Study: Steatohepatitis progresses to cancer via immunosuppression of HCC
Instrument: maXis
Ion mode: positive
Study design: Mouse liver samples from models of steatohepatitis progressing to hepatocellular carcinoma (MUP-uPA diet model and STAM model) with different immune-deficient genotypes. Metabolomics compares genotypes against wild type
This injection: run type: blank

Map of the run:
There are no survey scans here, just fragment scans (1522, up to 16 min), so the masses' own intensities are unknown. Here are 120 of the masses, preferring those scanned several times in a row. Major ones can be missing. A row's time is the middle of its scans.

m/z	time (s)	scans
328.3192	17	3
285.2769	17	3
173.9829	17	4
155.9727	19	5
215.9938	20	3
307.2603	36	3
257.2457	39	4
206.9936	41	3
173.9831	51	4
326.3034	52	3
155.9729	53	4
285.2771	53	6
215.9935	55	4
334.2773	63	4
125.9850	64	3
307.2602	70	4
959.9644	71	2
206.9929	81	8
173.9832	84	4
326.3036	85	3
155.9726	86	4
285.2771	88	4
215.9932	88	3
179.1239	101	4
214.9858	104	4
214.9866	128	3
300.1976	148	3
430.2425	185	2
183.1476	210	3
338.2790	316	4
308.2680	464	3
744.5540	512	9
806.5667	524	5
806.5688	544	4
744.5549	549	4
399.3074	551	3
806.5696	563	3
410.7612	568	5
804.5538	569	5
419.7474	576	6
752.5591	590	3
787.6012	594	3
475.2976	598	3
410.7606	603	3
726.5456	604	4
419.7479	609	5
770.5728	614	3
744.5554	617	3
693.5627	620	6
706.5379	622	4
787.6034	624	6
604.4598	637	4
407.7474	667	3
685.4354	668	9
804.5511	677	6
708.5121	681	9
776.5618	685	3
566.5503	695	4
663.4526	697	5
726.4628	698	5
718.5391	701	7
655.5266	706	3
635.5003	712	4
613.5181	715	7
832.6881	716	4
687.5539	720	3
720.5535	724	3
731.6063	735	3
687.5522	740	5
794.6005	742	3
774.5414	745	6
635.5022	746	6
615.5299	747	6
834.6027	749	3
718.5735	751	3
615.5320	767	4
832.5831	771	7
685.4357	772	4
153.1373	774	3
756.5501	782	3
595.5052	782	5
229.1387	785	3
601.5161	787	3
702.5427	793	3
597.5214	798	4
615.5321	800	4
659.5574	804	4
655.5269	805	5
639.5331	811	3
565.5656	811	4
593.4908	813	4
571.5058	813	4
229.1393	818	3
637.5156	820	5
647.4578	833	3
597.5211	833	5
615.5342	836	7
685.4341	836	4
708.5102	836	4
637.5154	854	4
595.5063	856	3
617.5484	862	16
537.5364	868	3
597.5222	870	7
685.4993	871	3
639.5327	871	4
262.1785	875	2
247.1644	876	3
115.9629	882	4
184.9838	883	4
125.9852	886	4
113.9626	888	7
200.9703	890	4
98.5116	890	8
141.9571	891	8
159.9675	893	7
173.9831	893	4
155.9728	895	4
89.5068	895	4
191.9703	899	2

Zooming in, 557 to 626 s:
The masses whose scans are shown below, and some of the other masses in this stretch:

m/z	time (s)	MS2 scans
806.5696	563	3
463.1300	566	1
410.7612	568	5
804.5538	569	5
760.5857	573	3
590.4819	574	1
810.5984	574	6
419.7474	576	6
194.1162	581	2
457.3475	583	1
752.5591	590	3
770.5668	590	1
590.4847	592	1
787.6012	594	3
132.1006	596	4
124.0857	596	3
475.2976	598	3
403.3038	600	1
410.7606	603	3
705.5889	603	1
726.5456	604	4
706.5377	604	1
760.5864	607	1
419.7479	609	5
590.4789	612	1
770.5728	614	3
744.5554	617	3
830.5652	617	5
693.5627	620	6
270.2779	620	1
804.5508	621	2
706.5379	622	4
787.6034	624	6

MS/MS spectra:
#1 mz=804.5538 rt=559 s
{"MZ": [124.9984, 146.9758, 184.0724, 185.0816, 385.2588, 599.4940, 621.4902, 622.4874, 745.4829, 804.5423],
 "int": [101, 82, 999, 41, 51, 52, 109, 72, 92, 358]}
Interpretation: Peaks explained: 745.4829 C43H70O8P+, 185.0816 C9H13O4+, 184.0724 C5H15NO4P+, 124.9984 C2H6O4P+. C46H79NO8P+; most likely C46H78NO8P as [M+H]+. No structure assigned. Class: Glycerophospholipids.

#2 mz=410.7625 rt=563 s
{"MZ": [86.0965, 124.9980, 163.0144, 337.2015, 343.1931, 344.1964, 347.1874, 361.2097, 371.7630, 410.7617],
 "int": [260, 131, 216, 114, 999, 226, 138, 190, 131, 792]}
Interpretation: By mass alone: 86.0965 C5H12N+.

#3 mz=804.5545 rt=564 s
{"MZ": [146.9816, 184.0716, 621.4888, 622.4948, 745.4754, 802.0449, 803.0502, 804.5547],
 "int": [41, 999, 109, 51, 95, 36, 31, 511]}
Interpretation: [M+H]+ of PC 38:7, C46H78NO8P.

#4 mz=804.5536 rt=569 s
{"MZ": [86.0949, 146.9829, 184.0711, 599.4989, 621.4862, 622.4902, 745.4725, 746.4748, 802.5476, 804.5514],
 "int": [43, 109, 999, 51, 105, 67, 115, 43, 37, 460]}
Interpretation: Assigned ions: 745.4725 C43H70O8P+, 184.0711 C5H15NO4P+, 146.9829 C4H4O4P+. [M+H]+ of PC 38:7, C46H78NO8P.

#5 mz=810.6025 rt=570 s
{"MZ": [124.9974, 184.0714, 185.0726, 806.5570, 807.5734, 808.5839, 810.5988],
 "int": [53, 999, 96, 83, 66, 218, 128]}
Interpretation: Level 3: PC 38:4 | C46H84NO8P | [M+H]+.

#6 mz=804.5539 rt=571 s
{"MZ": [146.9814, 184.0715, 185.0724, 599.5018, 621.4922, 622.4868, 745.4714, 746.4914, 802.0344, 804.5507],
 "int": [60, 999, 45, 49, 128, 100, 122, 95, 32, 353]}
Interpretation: [M+H]+ of PC 38:7, C46H78NO8P.

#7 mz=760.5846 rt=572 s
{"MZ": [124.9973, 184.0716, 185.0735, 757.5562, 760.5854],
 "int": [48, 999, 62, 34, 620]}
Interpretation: Fragments are those of a phosphatidylcholine. Mass fits PC 34:1, C42H82NO8P, as [M+H]+.

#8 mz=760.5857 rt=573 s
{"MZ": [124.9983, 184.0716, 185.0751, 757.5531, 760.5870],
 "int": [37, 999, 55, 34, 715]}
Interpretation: Level 3: PC 34:1 | C42H82NO8P | [M+H]+. Only the total of carbons and double bonds is known.

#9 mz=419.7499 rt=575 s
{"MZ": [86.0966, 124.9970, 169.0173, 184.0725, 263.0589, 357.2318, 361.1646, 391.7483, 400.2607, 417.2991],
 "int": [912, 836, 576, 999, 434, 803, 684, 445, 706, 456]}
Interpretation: By mass alone: 86.0966 C5H12N+.

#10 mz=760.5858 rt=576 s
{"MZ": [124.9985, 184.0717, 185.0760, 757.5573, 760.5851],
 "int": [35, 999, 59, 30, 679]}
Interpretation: [M+H]+ of PC 34:1, C42H82NO8P (rule-based lipid annotation).

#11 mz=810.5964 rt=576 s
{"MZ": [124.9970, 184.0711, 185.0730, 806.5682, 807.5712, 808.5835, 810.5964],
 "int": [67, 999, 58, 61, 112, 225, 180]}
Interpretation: Level 3: PC 38:4 | C46H84NO8P | [M+H]+.

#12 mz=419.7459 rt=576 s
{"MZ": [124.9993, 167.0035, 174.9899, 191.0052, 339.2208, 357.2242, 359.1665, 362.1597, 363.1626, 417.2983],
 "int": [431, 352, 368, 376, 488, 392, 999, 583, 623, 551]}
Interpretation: No confident match or formula.

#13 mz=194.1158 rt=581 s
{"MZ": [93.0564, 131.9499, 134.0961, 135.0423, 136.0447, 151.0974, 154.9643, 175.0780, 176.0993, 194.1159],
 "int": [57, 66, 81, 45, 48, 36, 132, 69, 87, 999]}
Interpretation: Composition C11H16NO2+; not identified further. This scan alone may not settle the call.

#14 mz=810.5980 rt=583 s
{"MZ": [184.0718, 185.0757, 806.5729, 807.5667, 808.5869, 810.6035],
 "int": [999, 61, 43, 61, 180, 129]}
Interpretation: Lipid: PC 38:4 (C46H84NO8P, [M+H]+).

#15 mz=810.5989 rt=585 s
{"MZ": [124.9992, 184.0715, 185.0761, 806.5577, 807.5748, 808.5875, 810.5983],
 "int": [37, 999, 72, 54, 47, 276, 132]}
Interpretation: phosphatidylcholine; PC 38:4; C46H84NO8P; [M+H]+.

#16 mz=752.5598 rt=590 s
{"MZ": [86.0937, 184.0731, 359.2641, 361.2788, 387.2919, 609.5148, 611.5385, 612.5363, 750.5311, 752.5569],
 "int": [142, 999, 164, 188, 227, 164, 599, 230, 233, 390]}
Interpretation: Assigned product ions: 611.5385 C41H71O3+, 184.0731 C5H15NO4P+. Best ion formula, uncertain: C43H79NO7P+. Class: Glycerophospholipids.

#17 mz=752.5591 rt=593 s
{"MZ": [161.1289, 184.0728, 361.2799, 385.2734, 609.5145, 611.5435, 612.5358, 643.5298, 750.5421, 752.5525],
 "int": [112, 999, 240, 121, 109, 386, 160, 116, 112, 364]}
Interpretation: Best ion formula, uncertain: C43H79NO7P+.

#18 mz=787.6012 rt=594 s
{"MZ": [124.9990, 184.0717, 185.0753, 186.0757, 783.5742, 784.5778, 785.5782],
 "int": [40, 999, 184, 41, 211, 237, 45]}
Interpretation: Best ion formula, uncertain: C44H85NO8P+. The selected precursor is its M+1 isotope peak.

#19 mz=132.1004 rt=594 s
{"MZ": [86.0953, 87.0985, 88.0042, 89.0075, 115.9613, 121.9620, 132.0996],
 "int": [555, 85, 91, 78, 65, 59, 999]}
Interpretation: Ranked ion formulas (unconfirmed): C6H14NO2+, score 0.28. Precursor loses CH2O2 to 86.0953. By mass alone: 86.0953 C5H12N+.

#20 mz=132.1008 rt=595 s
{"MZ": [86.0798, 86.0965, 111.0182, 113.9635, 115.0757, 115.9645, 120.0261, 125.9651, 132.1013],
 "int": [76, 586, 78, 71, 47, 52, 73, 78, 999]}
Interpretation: C6H14NO2+; most likely C6H13NO2 as [M+H]+. No structure assigned. Class: Carboxylic acids and derivatives.
Chance of each structure for C6H13NO2 [M+H]+:
  Isoleucine, CCC(C)C(N)C(=O)O, p=0.18
  Leucine, CC(C)CC(N)C(=O)O, p=0.04
  something else, p=0.78

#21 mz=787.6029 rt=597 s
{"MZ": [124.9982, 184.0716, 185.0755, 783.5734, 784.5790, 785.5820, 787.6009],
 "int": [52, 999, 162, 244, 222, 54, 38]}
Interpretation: Composition C44H85NO8P+; not identified further. Class: Glycerophospholipids. The selected precursor is its M+1 isotope peak.

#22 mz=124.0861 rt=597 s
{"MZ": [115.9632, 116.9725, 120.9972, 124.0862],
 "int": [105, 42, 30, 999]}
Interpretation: Composition C6H10N3+; not identified further. This scan alone may not settle the call.

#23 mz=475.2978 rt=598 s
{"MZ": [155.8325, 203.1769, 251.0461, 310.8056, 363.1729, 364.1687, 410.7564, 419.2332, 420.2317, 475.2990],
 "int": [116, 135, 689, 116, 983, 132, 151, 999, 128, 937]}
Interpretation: Assigned product ions: 419.2332 C24H36O4P+, 363.1729 C20H28O4P+, 251.0461 C12H12O4P+. Best ion formula, uncertain: C28H44O4P+.
Chance of each structure for C28H43O4P [M+H]+:
  CC(C)(C)CC(C)(C)c1ccc(OP(=O)(O)Oc2ccc(C(C)(C)CC(C)(C)C)cc2)cc1, p=0.38
  bis(4-octylphenyl) hydrogen phosphate, CCCCCCCCc1ccc(OP(=O)(O)Oc2ccc(CCCCCCCC)cc2)cc1, p=0.06
  bis(2,4-ditert-butylphenyl) hydrogen phosphate, CC(C)(C)c1ccc(OP(=O)(O)Oc2ccc(C(C)(C)C)cc2C(C)(C)C)c(C(C)(C)C)c1, p=0.06
  bis[4-(2-methylheptan-2-yl)phenyl] hydrogen phosphate, CCCCCC(C)(C)c1ccc(OP(=O)(O)Oc2ccc(C(C)(C)CCCCC)cc2)cc1, p=0.03
  something else, p=0.47

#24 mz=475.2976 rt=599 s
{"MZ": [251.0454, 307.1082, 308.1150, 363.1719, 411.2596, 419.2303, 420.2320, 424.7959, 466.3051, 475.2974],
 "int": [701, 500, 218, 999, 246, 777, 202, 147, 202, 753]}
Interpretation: Best ion formula, uncertain: C28H44O4P+.
Chance of each structure for C28H43O4P [M+H]+:
  CC(C)(C)CC(C)(C)c1ccc(OP(=O)(O)Oc2ccc(C(C)(C)CC(C)(C)C)cc2)cc1, p=0.21
  bis(2,4-ditert-butylphenyl) hydrogen phosphate, CC(C)(C)c1ccc(OP(=O)(O)Oc2ccc(C(C)(C)C)cc2C(C)(C)C)c(C(C)(C)C)c1, p=0.04
  bis(4-octylphenyl) hydrogen phosphate, CCCCCCCCc1ccc(OP(=O)(O)Oc2ccc(CCCCCCCC)cc2)cc1, p=0.04
  something else, p=0.71

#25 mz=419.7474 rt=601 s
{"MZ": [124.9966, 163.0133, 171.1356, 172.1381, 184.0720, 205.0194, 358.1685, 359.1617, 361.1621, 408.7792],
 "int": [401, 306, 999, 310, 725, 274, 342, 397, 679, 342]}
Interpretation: Unknown.

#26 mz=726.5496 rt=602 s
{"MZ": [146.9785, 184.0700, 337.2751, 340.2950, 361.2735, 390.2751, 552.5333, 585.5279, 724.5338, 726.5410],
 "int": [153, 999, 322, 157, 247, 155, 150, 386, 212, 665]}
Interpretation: Best ion formula, uncertain: C41H77NO7P+. This scan alone may not settle the call.

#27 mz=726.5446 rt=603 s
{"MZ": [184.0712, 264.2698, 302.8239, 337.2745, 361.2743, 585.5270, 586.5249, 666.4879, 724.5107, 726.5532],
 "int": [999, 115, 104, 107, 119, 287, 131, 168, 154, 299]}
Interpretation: Fragments: 666.4879 C38H69NO6P+, 585.5270 C39H69O3+, 361.2743 C23H37O3+, 337.2745 C21H37O3+, 264.2698 C18H34N+, 184.0712 C5H15NO4P+. Best ion formula, uncertain: C41H77NO7P+. Class: Glycerophospholipids.

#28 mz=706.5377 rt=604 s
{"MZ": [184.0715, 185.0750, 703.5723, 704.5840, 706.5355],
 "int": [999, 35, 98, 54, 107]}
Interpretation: Fragments are those of a phosphatidylcholine. Mass fits PC 30:0, C38H76NO8P, as [M+H]+.

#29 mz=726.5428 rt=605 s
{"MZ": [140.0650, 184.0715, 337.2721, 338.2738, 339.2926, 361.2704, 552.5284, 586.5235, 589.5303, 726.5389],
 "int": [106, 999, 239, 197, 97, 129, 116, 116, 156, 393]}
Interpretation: Best ion formula, uncertain: C41H77NO7P+. Class: Glycerophospholipids.

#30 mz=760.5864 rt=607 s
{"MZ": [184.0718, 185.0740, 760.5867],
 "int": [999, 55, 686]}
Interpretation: Level 3: PC 34:1 | C42H82NO8P | [M+H]+.

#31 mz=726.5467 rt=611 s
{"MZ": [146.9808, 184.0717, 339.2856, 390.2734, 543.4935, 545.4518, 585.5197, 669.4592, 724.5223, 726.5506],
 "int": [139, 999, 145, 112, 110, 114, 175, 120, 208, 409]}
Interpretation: Assigned ions: 339.2856 C21H39O3+, 184.0717 C5H15NO4P+. Best ion formula, uncertain: C41H77NO7P+. Class: Glycerophospholipids.

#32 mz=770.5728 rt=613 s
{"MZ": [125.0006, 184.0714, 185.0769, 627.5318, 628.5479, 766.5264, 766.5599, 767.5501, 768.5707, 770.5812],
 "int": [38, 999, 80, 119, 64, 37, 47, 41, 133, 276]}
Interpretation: Best ion formula, uncertain: C43H81NO8P+. This scan alone may not settle the call.

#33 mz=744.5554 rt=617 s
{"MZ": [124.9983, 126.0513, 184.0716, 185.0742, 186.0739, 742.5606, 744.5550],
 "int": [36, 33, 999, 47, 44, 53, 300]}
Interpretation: Composition C41H79NO8P+; not identified further. Class: Glycerophospholipids.

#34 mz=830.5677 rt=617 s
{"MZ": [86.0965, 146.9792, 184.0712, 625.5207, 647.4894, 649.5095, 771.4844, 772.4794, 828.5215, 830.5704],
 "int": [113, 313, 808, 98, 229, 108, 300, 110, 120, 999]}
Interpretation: Best ion formula, uncertain: C48H81NO8P+.

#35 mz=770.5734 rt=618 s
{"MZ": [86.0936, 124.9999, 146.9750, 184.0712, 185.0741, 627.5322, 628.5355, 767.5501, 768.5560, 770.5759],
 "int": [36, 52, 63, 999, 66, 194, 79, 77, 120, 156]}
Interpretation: Best ion formula, uncertain: C43H81NO8P+.

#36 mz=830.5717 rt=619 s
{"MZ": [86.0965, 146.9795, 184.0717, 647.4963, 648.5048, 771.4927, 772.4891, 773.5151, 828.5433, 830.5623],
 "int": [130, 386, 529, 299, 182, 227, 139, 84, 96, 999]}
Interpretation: Best ion formula, uncertain: C46H82NNaO8P+. Class: Glycerophospholipids. This scan alone may not settle the call.

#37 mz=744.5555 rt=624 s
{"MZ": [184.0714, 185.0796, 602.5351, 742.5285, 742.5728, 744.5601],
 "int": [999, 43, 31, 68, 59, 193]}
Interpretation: Composition C41H79NO8P+; not identified further.

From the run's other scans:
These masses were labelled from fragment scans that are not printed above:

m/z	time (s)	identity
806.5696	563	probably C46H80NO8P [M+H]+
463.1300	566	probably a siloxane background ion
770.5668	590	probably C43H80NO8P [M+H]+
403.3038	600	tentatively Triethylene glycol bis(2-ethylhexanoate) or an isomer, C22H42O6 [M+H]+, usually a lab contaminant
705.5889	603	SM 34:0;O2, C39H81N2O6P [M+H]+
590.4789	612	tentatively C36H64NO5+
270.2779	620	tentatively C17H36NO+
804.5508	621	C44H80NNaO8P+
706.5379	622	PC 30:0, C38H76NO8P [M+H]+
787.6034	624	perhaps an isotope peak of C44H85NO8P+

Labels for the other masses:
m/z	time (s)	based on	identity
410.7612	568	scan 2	not assigned
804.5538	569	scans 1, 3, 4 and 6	PC 38:7, C46H78NO8P [M+H]+
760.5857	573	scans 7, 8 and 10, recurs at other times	PC 34:1, C42H82NO8P [M+H]+ (perhaps background, or a peak's tail)
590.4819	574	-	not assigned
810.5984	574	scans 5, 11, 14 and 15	PC 38:4, C46H84NO8P [M+H]+
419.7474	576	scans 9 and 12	not assigned
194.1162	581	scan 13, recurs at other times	probably C11H16NO2+ (perhaps background, or a peak's tail)
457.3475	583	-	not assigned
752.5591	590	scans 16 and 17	tentatively C43H79NO7P+
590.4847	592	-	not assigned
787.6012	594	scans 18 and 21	perhaps an isotope peak of C44H85NO8P+
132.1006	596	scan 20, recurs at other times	probably C6H13NO2 [M+H]+ (perhaps background, or a peak's tail)
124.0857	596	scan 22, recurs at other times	probably C6H10N3+ (perhaps background, or a peak's tail)
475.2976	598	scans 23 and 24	tentatively C28H44O4P+
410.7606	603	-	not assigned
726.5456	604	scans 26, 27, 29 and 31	tentatively C41H77NO7P+
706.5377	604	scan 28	PC 30:0, C38H76NO8P [M+H]+
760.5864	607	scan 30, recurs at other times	PC 34:1, C42H82NO8P [M+H]+ (perhaps background, or a peak's tail)
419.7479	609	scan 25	not assigned
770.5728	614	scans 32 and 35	tentatively C43H81NO8P+
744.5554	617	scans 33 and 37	C41H79NO8P+
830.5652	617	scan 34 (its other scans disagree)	tentatively C48H81NO8P+
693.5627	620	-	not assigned